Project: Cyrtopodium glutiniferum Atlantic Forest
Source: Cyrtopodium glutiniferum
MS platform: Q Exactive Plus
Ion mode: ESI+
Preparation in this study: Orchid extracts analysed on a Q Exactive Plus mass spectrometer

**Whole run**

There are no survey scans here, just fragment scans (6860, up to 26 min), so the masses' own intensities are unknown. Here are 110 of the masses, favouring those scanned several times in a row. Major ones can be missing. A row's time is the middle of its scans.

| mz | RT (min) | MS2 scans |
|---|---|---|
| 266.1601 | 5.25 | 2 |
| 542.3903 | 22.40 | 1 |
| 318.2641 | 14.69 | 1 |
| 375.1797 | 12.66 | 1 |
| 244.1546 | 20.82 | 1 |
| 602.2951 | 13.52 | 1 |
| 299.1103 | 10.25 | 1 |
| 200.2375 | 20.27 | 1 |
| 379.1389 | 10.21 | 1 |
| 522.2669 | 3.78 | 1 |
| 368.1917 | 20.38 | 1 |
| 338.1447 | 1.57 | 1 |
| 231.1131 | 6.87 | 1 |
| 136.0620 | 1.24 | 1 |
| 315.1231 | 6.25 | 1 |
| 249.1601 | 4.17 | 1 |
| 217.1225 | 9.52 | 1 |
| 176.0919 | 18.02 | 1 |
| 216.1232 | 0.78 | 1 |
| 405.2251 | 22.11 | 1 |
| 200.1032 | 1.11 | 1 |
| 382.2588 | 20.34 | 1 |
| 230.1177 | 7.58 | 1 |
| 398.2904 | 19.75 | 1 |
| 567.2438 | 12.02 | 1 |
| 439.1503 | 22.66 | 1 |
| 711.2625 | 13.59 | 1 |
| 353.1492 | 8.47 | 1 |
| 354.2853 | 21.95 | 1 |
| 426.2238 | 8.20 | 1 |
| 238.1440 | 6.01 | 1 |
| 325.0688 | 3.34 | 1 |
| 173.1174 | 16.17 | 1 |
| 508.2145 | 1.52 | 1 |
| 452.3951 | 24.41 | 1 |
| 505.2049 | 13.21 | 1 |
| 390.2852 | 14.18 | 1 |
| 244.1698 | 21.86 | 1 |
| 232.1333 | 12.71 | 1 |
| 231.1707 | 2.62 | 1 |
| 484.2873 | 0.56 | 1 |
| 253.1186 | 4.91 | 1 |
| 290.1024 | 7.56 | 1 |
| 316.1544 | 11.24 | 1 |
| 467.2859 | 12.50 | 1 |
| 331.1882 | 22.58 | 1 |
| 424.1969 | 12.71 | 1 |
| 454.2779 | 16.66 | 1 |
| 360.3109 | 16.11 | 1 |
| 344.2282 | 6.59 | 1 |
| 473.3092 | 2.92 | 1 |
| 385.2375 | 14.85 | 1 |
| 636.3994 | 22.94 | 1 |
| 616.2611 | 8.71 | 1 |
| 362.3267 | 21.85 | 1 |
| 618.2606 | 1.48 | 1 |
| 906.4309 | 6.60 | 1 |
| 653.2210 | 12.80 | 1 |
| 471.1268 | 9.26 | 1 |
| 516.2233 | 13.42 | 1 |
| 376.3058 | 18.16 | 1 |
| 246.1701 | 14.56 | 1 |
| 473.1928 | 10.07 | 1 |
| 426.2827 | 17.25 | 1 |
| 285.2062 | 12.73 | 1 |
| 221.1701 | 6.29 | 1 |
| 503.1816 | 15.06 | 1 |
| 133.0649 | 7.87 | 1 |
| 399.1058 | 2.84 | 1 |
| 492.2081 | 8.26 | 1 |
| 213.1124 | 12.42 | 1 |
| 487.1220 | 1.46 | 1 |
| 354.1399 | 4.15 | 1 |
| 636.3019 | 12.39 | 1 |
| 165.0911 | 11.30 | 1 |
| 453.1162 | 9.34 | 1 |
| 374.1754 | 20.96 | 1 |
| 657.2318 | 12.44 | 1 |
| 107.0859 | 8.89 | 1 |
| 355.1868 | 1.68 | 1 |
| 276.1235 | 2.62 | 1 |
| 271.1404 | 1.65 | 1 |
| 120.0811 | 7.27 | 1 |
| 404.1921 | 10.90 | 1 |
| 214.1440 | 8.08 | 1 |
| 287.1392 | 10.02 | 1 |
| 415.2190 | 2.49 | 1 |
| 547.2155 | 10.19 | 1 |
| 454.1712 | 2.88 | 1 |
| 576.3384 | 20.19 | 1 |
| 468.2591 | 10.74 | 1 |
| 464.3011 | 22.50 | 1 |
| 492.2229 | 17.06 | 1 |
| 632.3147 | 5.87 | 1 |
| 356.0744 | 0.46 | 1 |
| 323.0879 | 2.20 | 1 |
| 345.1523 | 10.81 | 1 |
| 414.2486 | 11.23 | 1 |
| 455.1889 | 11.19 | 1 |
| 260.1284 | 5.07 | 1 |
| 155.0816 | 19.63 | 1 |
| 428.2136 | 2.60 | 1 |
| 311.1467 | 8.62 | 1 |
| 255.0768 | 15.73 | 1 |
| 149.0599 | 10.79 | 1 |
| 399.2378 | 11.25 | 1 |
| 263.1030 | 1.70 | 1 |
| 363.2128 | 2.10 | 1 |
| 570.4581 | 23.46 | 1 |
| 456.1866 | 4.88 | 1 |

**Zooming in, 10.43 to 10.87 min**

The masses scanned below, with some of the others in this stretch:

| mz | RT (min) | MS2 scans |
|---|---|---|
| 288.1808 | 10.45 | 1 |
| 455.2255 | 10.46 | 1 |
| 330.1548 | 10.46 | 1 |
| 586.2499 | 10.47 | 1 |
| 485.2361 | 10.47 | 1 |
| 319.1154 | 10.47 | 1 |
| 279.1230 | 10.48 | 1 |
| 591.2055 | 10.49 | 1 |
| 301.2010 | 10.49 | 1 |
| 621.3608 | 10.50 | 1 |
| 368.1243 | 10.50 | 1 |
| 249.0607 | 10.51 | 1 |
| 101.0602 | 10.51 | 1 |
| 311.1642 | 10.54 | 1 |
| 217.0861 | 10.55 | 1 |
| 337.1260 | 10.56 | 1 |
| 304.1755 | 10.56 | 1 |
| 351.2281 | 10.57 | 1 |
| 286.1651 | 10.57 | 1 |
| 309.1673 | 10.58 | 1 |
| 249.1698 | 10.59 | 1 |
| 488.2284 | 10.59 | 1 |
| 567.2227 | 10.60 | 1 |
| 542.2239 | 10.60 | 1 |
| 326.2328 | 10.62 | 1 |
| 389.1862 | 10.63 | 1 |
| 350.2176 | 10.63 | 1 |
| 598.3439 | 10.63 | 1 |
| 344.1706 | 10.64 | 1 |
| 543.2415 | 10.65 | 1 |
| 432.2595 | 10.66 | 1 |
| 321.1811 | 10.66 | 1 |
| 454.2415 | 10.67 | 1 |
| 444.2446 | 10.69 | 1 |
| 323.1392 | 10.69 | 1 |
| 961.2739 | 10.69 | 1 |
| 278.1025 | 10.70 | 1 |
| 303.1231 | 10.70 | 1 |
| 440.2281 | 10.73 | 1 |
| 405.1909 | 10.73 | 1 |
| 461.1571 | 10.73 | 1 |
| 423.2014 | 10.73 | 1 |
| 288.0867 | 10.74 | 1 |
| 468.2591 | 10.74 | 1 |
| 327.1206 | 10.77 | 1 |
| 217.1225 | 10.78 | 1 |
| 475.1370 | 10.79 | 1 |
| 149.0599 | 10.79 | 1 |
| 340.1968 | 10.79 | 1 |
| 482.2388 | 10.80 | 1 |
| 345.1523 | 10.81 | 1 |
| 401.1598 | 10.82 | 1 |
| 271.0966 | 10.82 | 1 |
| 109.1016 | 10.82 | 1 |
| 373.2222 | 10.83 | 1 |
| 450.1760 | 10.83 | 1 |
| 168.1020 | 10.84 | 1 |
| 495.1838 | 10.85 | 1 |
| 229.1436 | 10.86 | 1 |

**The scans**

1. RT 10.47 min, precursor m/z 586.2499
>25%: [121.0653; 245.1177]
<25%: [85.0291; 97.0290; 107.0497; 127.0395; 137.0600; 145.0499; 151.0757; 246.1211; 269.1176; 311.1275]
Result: Likely formula C27H36O13 ([M+NH4]+, ion C27H40NO13+). Estimated probability 1.00. Class: Stilbenes.
Assigned peaks: 85.0291: C4H5O2+ | 121.0653: C8H9O+ | 137.0600: C8H9O2+ | 151.0757: C9H11O2+ | 245.1177: C15H17O3+

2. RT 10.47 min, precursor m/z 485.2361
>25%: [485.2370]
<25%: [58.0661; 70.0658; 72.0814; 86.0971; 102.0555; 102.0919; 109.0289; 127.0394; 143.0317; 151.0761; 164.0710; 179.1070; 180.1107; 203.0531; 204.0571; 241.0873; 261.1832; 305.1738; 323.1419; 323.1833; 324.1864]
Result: Likely formula C22H38O10 ([M+Na]+, ion C22H38NaO10+). Estimated probability 0.97.
Assigned peaks: 109.0289: C6H5O2+ | 127.0394: C6H7O3+ | 143.0317: C4H8NaO4+ | 151.0761: C9H11O2+ | 179.1070: C11H15O2+ | 203.0531: C6H12NaO6+ | 241.0873: C15H13O3+ | 261.1832: C15H26NaO2+ | 305.1738: C16H26NaO4+ | 323.1833: C16H28NaO5+ | 485.2370: C22H38NaO10+ (precursor)

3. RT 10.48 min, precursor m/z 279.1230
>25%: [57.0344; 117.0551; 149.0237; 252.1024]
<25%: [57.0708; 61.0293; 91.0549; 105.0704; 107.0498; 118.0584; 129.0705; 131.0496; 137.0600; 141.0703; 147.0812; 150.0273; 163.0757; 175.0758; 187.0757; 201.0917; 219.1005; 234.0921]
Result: The ion is C15H19O5+. Estimated probability 1.00.
Assigned peaks: 57.0344: C3H5O+ | 57.0708: C4H9+ | 61.0293: C2H5O2+ | 91.0549: C7H7+ | 105.0704: C8H9+ | 107.0498: C7H7O+ | 117.0551: C5H9O3+ | 129.0705: C10H9+ | 131.0496: C9H7O+ | 137.0600: C8H9O2+ | 141.0703: C11H9+ | 147.0812: C10H11O+ | 149.0237: C8H5O3+ | 163.0757: C10H11O2+ | 175.0758: C11H11O2+ | 187.0757: C12H11O2+ | 201.0917: C13H13O2+

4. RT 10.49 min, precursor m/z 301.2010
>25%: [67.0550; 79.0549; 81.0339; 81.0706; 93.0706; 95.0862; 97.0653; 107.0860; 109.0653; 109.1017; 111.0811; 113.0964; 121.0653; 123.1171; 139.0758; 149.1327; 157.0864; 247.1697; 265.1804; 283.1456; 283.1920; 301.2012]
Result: Level 4: C16H28O5 | [M+H]+.
Assigned peaks: 67.0550: C5H7+ | 79.0549: C6H7+ | 81.0339: C5H5O+ | 81.0706: C6H9+ | 93.0706: C7H9+ | 95.0862: C7H11+ | 97.0653: C6H9O+ | 107.0860: C8H11+ | 109.0653: C7H9O+ | 109.1017: C8H13+ | 111.0811: C7H11O+ | 113.0964: C7H13O+ | 121.0653: C8H9O+ | 123.1171: C9H15+ | 139.0758: C8H11O2+ | 149.1327: C11H17+ | 157.0864: C8H13O3+ | 247.1697: C16H23O2+ | 265.1804: C16H25O3+ | 283.1920: C16H27O4+ | 301.2012: C16H29O5+ (precursor)

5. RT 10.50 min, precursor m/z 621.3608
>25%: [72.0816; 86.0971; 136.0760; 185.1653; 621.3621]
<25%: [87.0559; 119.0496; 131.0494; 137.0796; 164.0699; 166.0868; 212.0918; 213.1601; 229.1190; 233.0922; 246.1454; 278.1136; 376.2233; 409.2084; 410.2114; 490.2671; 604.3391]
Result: Likely formula C30H48N6O8 ([M+H]+, ion C30H49N6O8+). Estimated probability 1.00.
Assigned peaks: 72.0816: C4H10N+ | 86.0971: C5H12N+ | 87.0559: C3H7N2O+ | 119.0496: C8H7O+ | 131.0494: C9H7O+ | 136.0760: C8H10NO+ | 166.0868: C9H12NO2+ | 185.1653: C10H21N2O+ | 212.0918: C10H14NO4+ | 213.1601: C11H21N2O2+ | 229.1190: C10H17N2O4+ | 233.0922: C12H13N2O3+ | 246.1454: C10H20N3O4+ | 490.2671: C24H36N5O6+ | 621.3621: C30H49N6O8+ (precursor)

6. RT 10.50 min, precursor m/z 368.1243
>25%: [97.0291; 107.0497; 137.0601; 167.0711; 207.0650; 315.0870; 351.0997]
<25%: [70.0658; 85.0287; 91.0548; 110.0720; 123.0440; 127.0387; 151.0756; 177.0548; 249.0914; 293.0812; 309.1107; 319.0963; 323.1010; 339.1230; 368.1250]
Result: Likely formula C19H17N3O5 ([M+H]+, ion C19H18N3O5+). Estimated probability 0.82.
Assigned peaks: 70.0658: C4H8N+ | 85.0287: C4H5O2+ | 91.0548: C7H7+ | 97.0291: C5H5O2+ | 107.0497: C7H7O+ | 110.0720: C5H8N3+ | 123.0440: C7H7O2+ | 127.0387: C6H7O3+ | 137.0601: C8H9O2+ | 151.0756: C9H11O2+ | 167.0711: C9H11O3+ | 177.0548: C10H9O3+ | 207.0650: C9H9N3O3+• | 249.0914: C17H13O2+ | 293.0812: C18H13O4+ | 315.0870: C15H13N3O5+• | 319.0963: C18H13N3O3+• | 339.1230: C18H17N3O4+• | 351.0997: C19H15N2O5+ | 368.1250: C19H18N3O5+ (precursor)

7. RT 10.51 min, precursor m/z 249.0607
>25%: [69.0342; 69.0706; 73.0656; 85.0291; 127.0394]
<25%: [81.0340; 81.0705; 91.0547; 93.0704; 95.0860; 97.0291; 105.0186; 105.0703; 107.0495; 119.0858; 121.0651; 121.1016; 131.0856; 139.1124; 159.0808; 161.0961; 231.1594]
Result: Best ion formula, uncertain: C9H13O8+. Estimated probability 0.77.
Assigned peaks: 69.0342: C4H5O+ | 69.0706: C5H9+ | 73.0656: C4H9O+ | 81.0340: C5H5O+ | 81.0705: C6H9+ | 85.0291: C4H5O2+ | 91.0547: C7H7+ | 93.0704: C7H9+ | 97.0291: C5H5O2+ | 105.0186: C3H5O4+ | 107.0495: C7H7O+ | 127.0394: C6H7O3+
Ranked candidates for C9H14O9 [M+H-H2O]+: 12% O=C(O)CC(=O)OCC1OC(O)C(O)C(O)C1O | 88% something else

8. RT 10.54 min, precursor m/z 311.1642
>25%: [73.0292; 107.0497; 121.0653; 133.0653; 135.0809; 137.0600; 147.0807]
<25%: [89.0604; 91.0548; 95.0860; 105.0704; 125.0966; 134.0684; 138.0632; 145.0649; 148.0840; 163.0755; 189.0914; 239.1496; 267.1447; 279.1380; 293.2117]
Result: The ion is C20H23O3+. Estimated probability 1.00.
Assigned peaks: 73.0292: C3H5O2+ | 91.0548: C7H7+ | 95.0860: C7H11+ | 105.0704: C8H9+ | 107.0497: C7H7O+ | 121.0653: C8H9O+ | 125.0966: C8H13O+ | 133.0653: C9H9O+ | 135.0809: C9H11O+ | 137.0600: C8H9O2+ | 145.0649: C10H9O+ | 147.0807: C10H11O+ | 163.0755: C10H11O2+ | 189.0914: C12H13O2+

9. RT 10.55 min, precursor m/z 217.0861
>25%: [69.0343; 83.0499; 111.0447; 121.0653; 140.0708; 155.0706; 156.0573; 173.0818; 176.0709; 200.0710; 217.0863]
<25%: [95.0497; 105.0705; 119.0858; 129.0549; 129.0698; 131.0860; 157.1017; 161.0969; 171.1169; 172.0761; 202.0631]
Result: The ion is C13H13O3+. Estimated probability 0.96.
Assigned peaks: 69.0343: C4H5O+ | 83.0499: C5H7O+ | 95.0497: C6H7O+ | 105.0705: C8H9+ | 111.0447: C6H7O2+ | 119.0858: C9H11+ | 121.0653: C8H9O+ | 129.0549: C6H9O3+ | 129.0698: C10H9+ | 131.0860: C10H11+ | 156.0573: C11H8O+• | 161.0969: C11H13O+ | 202.0631: C12H10O3+• | 217.0863: C13H13O3+ (precursor)

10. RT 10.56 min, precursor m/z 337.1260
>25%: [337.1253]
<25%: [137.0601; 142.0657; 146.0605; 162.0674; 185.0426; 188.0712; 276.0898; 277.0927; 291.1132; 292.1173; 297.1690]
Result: The ion is C15H22NaO7+. Another ion of the same compound would help confirm this.

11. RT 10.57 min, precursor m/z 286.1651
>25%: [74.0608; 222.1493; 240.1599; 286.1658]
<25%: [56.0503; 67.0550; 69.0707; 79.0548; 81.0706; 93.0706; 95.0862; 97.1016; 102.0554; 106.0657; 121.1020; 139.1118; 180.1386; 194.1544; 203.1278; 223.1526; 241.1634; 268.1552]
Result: The ion is C14H24NO5+. Estimated probability 0.99.
Assigned peaks: 56.0503: C3H6N+ | 67.0550: C5H7+ | 69.0707: C5H9+ | 74.0608: C3H8NO+ | 79.0548: C6H7+ | 81.0706: C6H9+ | 93.0706: C7H9+ | 95.0862: C7H11+ | 97.1016: C7H13+ | 102.0554: C4H8NO2+ | 106.0657: C7H8N+ | 121.1020: C9H13+ | 139.1118: C9H15O+ | 180.1386: C11H18NO+ | 194.1544: C12H20NO+ | 203.1278: C10H19O4+ | 222.1493: C13H20NO2+ | 240.1599: C13H22NO3+ | 268.1552: C14H22NO4+ | 286.1658: C14H24NO5+ (precursor)

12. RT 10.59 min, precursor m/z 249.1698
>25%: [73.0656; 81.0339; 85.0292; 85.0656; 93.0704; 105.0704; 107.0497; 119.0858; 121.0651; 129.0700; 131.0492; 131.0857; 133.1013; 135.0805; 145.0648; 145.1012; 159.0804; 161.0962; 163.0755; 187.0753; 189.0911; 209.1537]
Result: Likely formula C12H24O5 ([M+H]+, ion C12H25O5+). Estimated probability 0.75.
Assigned peaks: 73.0656: C4H9O+ | 81.0339: C5H5O+ | 85.0292: C4H5O2+ | 85.0656: C5H9O+ | 93.0704: C7H9+ | 105.0704: C8H9+ | 107.0497: C7H7O+ | 119.0858: C9H11+ | 121.0651: C8H9O+ | 129.0700: C10H9+ | 131.0857: C10H11+ | 133.1013: C10H13+ | 135.0805: C9H11O+ | 145.1012: C11H13+ | 161.0962: C11H13O+

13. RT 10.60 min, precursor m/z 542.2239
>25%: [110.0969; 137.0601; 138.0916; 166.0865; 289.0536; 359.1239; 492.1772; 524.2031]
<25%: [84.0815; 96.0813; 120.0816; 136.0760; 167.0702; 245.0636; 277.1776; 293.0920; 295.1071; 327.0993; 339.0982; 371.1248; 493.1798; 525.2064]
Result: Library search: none. No confident formula. Low-mass fragments fit 138.0916 C8H12NO+, 136.0760 C8H10NO+, 120.0816 C8H10N+, 110.0969 C7H12N+, 96.0813 C6H10N+, 84.0815 C5H10N+. Possible markers: 120.0816 (phenylalanine immonium).

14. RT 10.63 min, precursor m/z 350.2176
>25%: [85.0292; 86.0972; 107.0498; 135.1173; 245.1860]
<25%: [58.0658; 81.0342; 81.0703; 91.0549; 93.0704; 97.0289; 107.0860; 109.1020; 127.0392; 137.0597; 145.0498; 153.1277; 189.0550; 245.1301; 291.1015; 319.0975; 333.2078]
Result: The ion is C16H32NO7+. Estimated probability 1.00.
Assigned peaks: 81.0342: C5H5O+ | 81.0703: C6H9+ | 85.0292: C4H5O2+ | 91.0549: C7H7+ | 93.0704: C7H9+ | 97.0289: C5H5O2+ | 107.0498: C7H7O+ | 107.0860: C8H11+ | 109.1020: C8H13+ | 127.0392: C6H7O3+ | 135.1173: C10H15+ | 137.0597: C8H9O2+ | 145.0498: C6H9O4+ | 153.1277: C10H17O+ | 189.0550: C11H9O3+

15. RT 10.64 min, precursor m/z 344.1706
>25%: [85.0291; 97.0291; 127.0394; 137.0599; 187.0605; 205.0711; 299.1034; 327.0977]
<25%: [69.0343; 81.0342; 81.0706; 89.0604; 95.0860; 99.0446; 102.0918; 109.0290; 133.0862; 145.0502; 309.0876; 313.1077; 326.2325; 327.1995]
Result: Likely formula C16H22O7 ([M+NH4]+, ion C16H26NO7+). Estimated probability 0.99.
Assigned peaks: 69.0343: C4H5O+ | 81.0342: C5H5O+ | 81.0706: C6H9+ | 85.0291: C4H5O2+ | 89.0604: C4H9O2+ | 95.0860: C7H11+ | 97.0291: C5H5O2+ | 99.0446: C5H7O2+ | 109.0290: C6H5O2+ | 127.0394: C6H7O3+ | 133.0862: C6H13O3+ | 137.0599: C8H9O2+ | 145.0502: C6H9O4+ | 187.0605: C8H11O5+ | 205.0711: C8H13O6+

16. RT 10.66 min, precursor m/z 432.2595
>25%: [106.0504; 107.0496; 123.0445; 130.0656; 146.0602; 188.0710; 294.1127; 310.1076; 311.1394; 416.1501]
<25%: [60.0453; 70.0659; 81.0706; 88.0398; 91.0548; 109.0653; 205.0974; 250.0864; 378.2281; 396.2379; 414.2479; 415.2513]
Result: Likely formula C21H37NO8 ([M+H]+, ion C21H38NO8+). Estimated probability 0.96.
Assigned peaks: 60.0453: C2H6NO+ | 70.0659: C4H8N+ | 81.0706: C6H9+ | 88.0398: C3H6NO2+ | 91.0548: C7H7+ | 106.0504: C3H8NO3+ | 107.0496: C7H7O+ | 109.0653: C7H9O+ | 123.0445: C7H7O2+ | 130.0656: C9H8N+ | 146.0602: C9H8NO+ | 188.0710: C11H10NO2+ | 378.2281: C21H32NO5+

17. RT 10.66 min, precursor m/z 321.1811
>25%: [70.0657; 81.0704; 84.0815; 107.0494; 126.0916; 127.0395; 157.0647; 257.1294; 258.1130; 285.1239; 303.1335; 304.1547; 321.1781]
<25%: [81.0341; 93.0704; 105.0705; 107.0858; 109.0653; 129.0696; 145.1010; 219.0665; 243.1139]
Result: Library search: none. No confident formula. Precursor loses NH3 to 304.1547. Low-mass fragments fit 127.0395 C6H7O3+, 126.0916 C7H12NO+, 109.0653 C7H9O+, 107.0858 C8H11+, 107.0494 C7H7O+, 105.0705 C8H9+, 93.0704 C7H9+, 84.0815 C5H10N+, 81.0704 C6H9+, 81.0341 C5H5O+, 70.0657 C4H8N+. Possible markers: 84.0815 (lysine or pipecolate immonium), 70.0657 (proline immonium).

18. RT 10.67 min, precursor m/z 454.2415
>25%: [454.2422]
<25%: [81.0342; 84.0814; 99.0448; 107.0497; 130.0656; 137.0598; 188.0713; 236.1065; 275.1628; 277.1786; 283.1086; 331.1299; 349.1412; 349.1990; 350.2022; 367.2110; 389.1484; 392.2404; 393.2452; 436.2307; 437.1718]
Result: Comes out with scan 16, and the two masses fit one molecule, C21H37NO8, as [M+H]+ there and [M+Na]+ here. The ion is then C21H37NNaO8+.
Assigned peaks: 81.0342: C5H5O+ | 84.0814: C5H10N+ | 99.0448: C5H7O2+ | 107.0497: C7H7O+ | 130.0656: C9H8N+ | 137.0598: C8H9O2+ | 188.0713: C11H10NO2+ | 275.1628: C15H24NaO3+ | 277.1786: C15H26NaO3+ | 349.1990: C18H30NaO5+ | 367.2110: C18H32NaO6+ | 454.2422: C21H37NNaO8+ (precursor)

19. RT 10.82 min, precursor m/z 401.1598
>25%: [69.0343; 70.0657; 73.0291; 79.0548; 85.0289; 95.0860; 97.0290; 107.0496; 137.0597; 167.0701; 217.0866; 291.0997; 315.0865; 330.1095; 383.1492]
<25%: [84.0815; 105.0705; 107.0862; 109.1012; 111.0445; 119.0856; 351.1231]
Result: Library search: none. No confident formula. Low-mass fragments fit 119.0856 C9H11+, 111.0445 C6H7O2+, 109.1012 C8H13+, 107.0862 C8H11+, 107.0496 C7H7O+, 105.0705 C8H9+, 97.0290 C5H5O2+, 95.0860 C7H11+, 85.0289 C4H5O2+, 84.0815 C5H10N+, 79.0548 C6H7+, 73.0291 C3H5O2+, 70.0657 C4H8N+, 69.0343 C4H5O+. Possible markers: 84.0815 (lysine or pipecolate immonium), 70.0657 (proline immonium).

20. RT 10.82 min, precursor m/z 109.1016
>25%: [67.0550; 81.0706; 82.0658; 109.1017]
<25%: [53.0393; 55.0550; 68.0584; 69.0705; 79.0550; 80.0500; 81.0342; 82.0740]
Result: The ion is C8H13+. Estimated probability 1.00.
Assigned peaks: 53.0393: C4H5+ | 55.0550: C4H7+ | 67.0550: C5H7+ | 69.0705: C5H9+ | 79.0550: C6H7+ | 81.0706: C6H9+ | 109.1017: C8H13+ (precursor)

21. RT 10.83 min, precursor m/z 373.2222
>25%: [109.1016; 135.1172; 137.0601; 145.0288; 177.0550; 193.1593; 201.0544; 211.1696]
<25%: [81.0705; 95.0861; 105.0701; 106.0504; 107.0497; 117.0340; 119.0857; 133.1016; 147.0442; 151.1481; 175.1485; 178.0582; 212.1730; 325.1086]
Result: Likely formula C19H32O7 ([M+H]+, ion C19H33O7+). Estimated probability 0.99.
Assigned peaks: 81.0705: C6H9+ | 95.0861: C7H11+ | 105.0701: C8H9+ | 107.0497: C7H7O+ | 109.1016: C8H13+ | 117.0340: C8H5O+ | 119.0857: C9H11+ | 133.1016: C10H13+ | 135.1172: C10H15+ | 137.0601: C8H9O2+ | 145.0288: C9H5O2+ | 147.0442: C9H7O2+ | 151.1481: C11H19+ | 175.1485: C13H19+ | 177.0550: C10H9O3+ | 193.1593: C13H21O+ | 211.1696: C13H23O2+

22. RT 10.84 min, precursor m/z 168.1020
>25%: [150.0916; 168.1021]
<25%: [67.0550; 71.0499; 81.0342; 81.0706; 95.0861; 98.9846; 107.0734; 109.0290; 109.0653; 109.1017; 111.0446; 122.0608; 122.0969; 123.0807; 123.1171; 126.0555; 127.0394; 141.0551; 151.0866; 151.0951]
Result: The ion is C9H14NO2+. Estimated probability 1.00.
Assigned peaks: 67.0550: C5H7+ | 71.0499: C4H7O+ | 81.0342: C5H5O+ | 81.0706: C6H9+ | 95.0861: C7H11+ | 109.0290: C6H5O2+ | 109.0653: C7H9O+ | 109.1017: C8H13+ | 111.0446: C6H7O2+ | 122.0608: C7H8NO+ | 122.0969: C8H12N+ | 123.0807: C8H11O+ | 126.0555: C6H8NO2+ | 150.0916: C9H12NO+ | 168.1021: C9H14NO2+ (precursor)

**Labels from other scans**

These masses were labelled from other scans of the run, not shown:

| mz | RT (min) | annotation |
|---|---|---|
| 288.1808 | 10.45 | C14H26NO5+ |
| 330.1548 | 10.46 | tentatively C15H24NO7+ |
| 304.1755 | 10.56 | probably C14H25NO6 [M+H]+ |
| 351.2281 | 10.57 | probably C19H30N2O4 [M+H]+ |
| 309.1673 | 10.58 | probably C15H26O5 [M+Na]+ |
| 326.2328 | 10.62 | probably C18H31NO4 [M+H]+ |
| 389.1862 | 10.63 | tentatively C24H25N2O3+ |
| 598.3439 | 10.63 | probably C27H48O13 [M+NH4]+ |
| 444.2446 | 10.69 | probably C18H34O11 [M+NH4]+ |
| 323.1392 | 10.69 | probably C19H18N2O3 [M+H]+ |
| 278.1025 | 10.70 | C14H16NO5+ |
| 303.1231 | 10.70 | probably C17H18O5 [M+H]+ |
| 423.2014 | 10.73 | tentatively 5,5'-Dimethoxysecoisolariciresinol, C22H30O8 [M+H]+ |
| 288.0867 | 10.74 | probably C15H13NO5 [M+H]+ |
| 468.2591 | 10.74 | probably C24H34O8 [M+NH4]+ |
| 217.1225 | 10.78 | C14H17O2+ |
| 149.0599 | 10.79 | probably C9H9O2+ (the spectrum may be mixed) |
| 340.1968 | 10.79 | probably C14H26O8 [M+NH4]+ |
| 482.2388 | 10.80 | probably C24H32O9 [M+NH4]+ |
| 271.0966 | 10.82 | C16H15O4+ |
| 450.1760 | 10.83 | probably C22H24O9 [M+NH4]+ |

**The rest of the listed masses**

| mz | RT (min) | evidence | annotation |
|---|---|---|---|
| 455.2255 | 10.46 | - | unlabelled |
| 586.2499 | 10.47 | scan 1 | probably C27H36O13 [M+NH4]+ |
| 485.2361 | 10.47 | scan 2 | probably C22H38O10 [M+Na]+ |
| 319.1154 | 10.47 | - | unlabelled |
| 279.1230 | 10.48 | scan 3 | C15H19O5+ |
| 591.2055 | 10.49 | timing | probably [M+Na]+ of the molecule that gives 586.2499 (C27H36O13) |
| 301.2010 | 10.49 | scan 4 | probably C16H28O5 [M+H]+ |
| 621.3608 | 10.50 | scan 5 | probably C30H48N6O8 [M+H]+ |
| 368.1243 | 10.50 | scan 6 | probably C19H17N3O5 [M+H]+ |
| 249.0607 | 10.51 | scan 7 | tentatively C9H13O8+ |
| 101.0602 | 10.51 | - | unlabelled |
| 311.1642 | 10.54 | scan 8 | C20H23O3+ |
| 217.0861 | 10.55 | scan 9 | C13H13O3+ |
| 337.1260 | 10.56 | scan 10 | probably C15H22NaO7+ |
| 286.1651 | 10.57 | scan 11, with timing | probably [M+H-H2O]+ of the molecule that gives 304.1755 (C14H25NO6) |
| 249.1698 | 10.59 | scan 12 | probably C12H24O5 [M+H]+ |
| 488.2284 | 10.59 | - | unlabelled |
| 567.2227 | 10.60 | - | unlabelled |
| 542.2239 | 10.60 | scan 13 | unlabelled |
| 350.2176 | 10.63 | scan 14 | C16H32NO7+ |
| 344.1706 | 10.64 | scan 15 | probably C16H22O7 [M+NH4]+ |
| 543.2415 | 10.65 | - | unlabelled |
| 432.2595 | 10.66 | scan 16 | probably C21H37NO8 [M+H]+ |
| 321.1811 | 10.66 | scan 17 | unlabelled |
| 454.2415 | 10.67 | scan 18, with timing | probably [M+Na]+ of the molecule that gives 432.2595 (C21H37NO8) |
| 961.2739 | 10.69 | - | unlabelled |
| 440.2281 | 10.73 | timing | probably [M+NH4]+ of the molecule that gives 423.2014 (tentatively 5,5'-Dimethoxysecoisolariciresinol) |
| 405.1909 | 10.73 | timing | probably [M+H-H2O]+ of the molecule that gives 423.2014 (tentatively 5,5'-Dimethoxysecoisolariciresinol) |
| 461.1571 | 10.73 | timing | probably [M+K]+ of the molecule that gives 423.2014 (tentatively 5,5'-Dimethoxysecoisolariciresinol) |
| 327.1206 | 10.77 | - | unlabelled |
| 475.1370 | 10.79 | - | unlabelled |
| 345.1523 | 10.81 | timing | probably [M+Na]+ of the molecule that gives 340.1968 (C14H26O8) |
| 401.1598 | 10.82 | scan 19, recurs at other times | unlabelled (perhaps background, or a peak's tail) |
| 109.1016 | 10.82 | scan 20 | C8H13+ |
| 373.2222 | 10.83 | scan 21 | probably C19H32O7 [M+H]+ |
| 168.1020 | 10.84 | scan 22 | C9H14NO2+ |
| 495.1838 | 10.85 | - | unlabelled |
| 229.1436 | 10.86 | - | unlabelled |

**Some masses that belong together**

- At 10.47 min, 2 masses probably come from one molecule, C27H36O13: 586.2499 [M+NH4]+ and 591.2055 [M+Na]+.
- At 10.56 min, 2 masses probably come from one molecule, C14H25NO6: 304.1755 [M+H]+ and 286.1651 [M+H-H2O]+.
- At 10.66 min, 2 masses probably come from one molecule, C21H37NO8: 432.2595 [M+H]+ and 454.2415 [M+Na]+.
- At 10.73 min, 4 masses probably come from one molecule, tentatively 5,5'-Dimethoxysecoisolariciresinol (C22H30O8): 423.2014 [M+H]+, 440.2281 [M+NH4]+, 461.1571 [M+K]+ and 405.1909 [M+H-H2O]+.
- At 10.79 min, 2 masses probably come from one molecule, C14H26O8: 340.1968 [M+NH4]+ and 345.1523 [M+Na]+.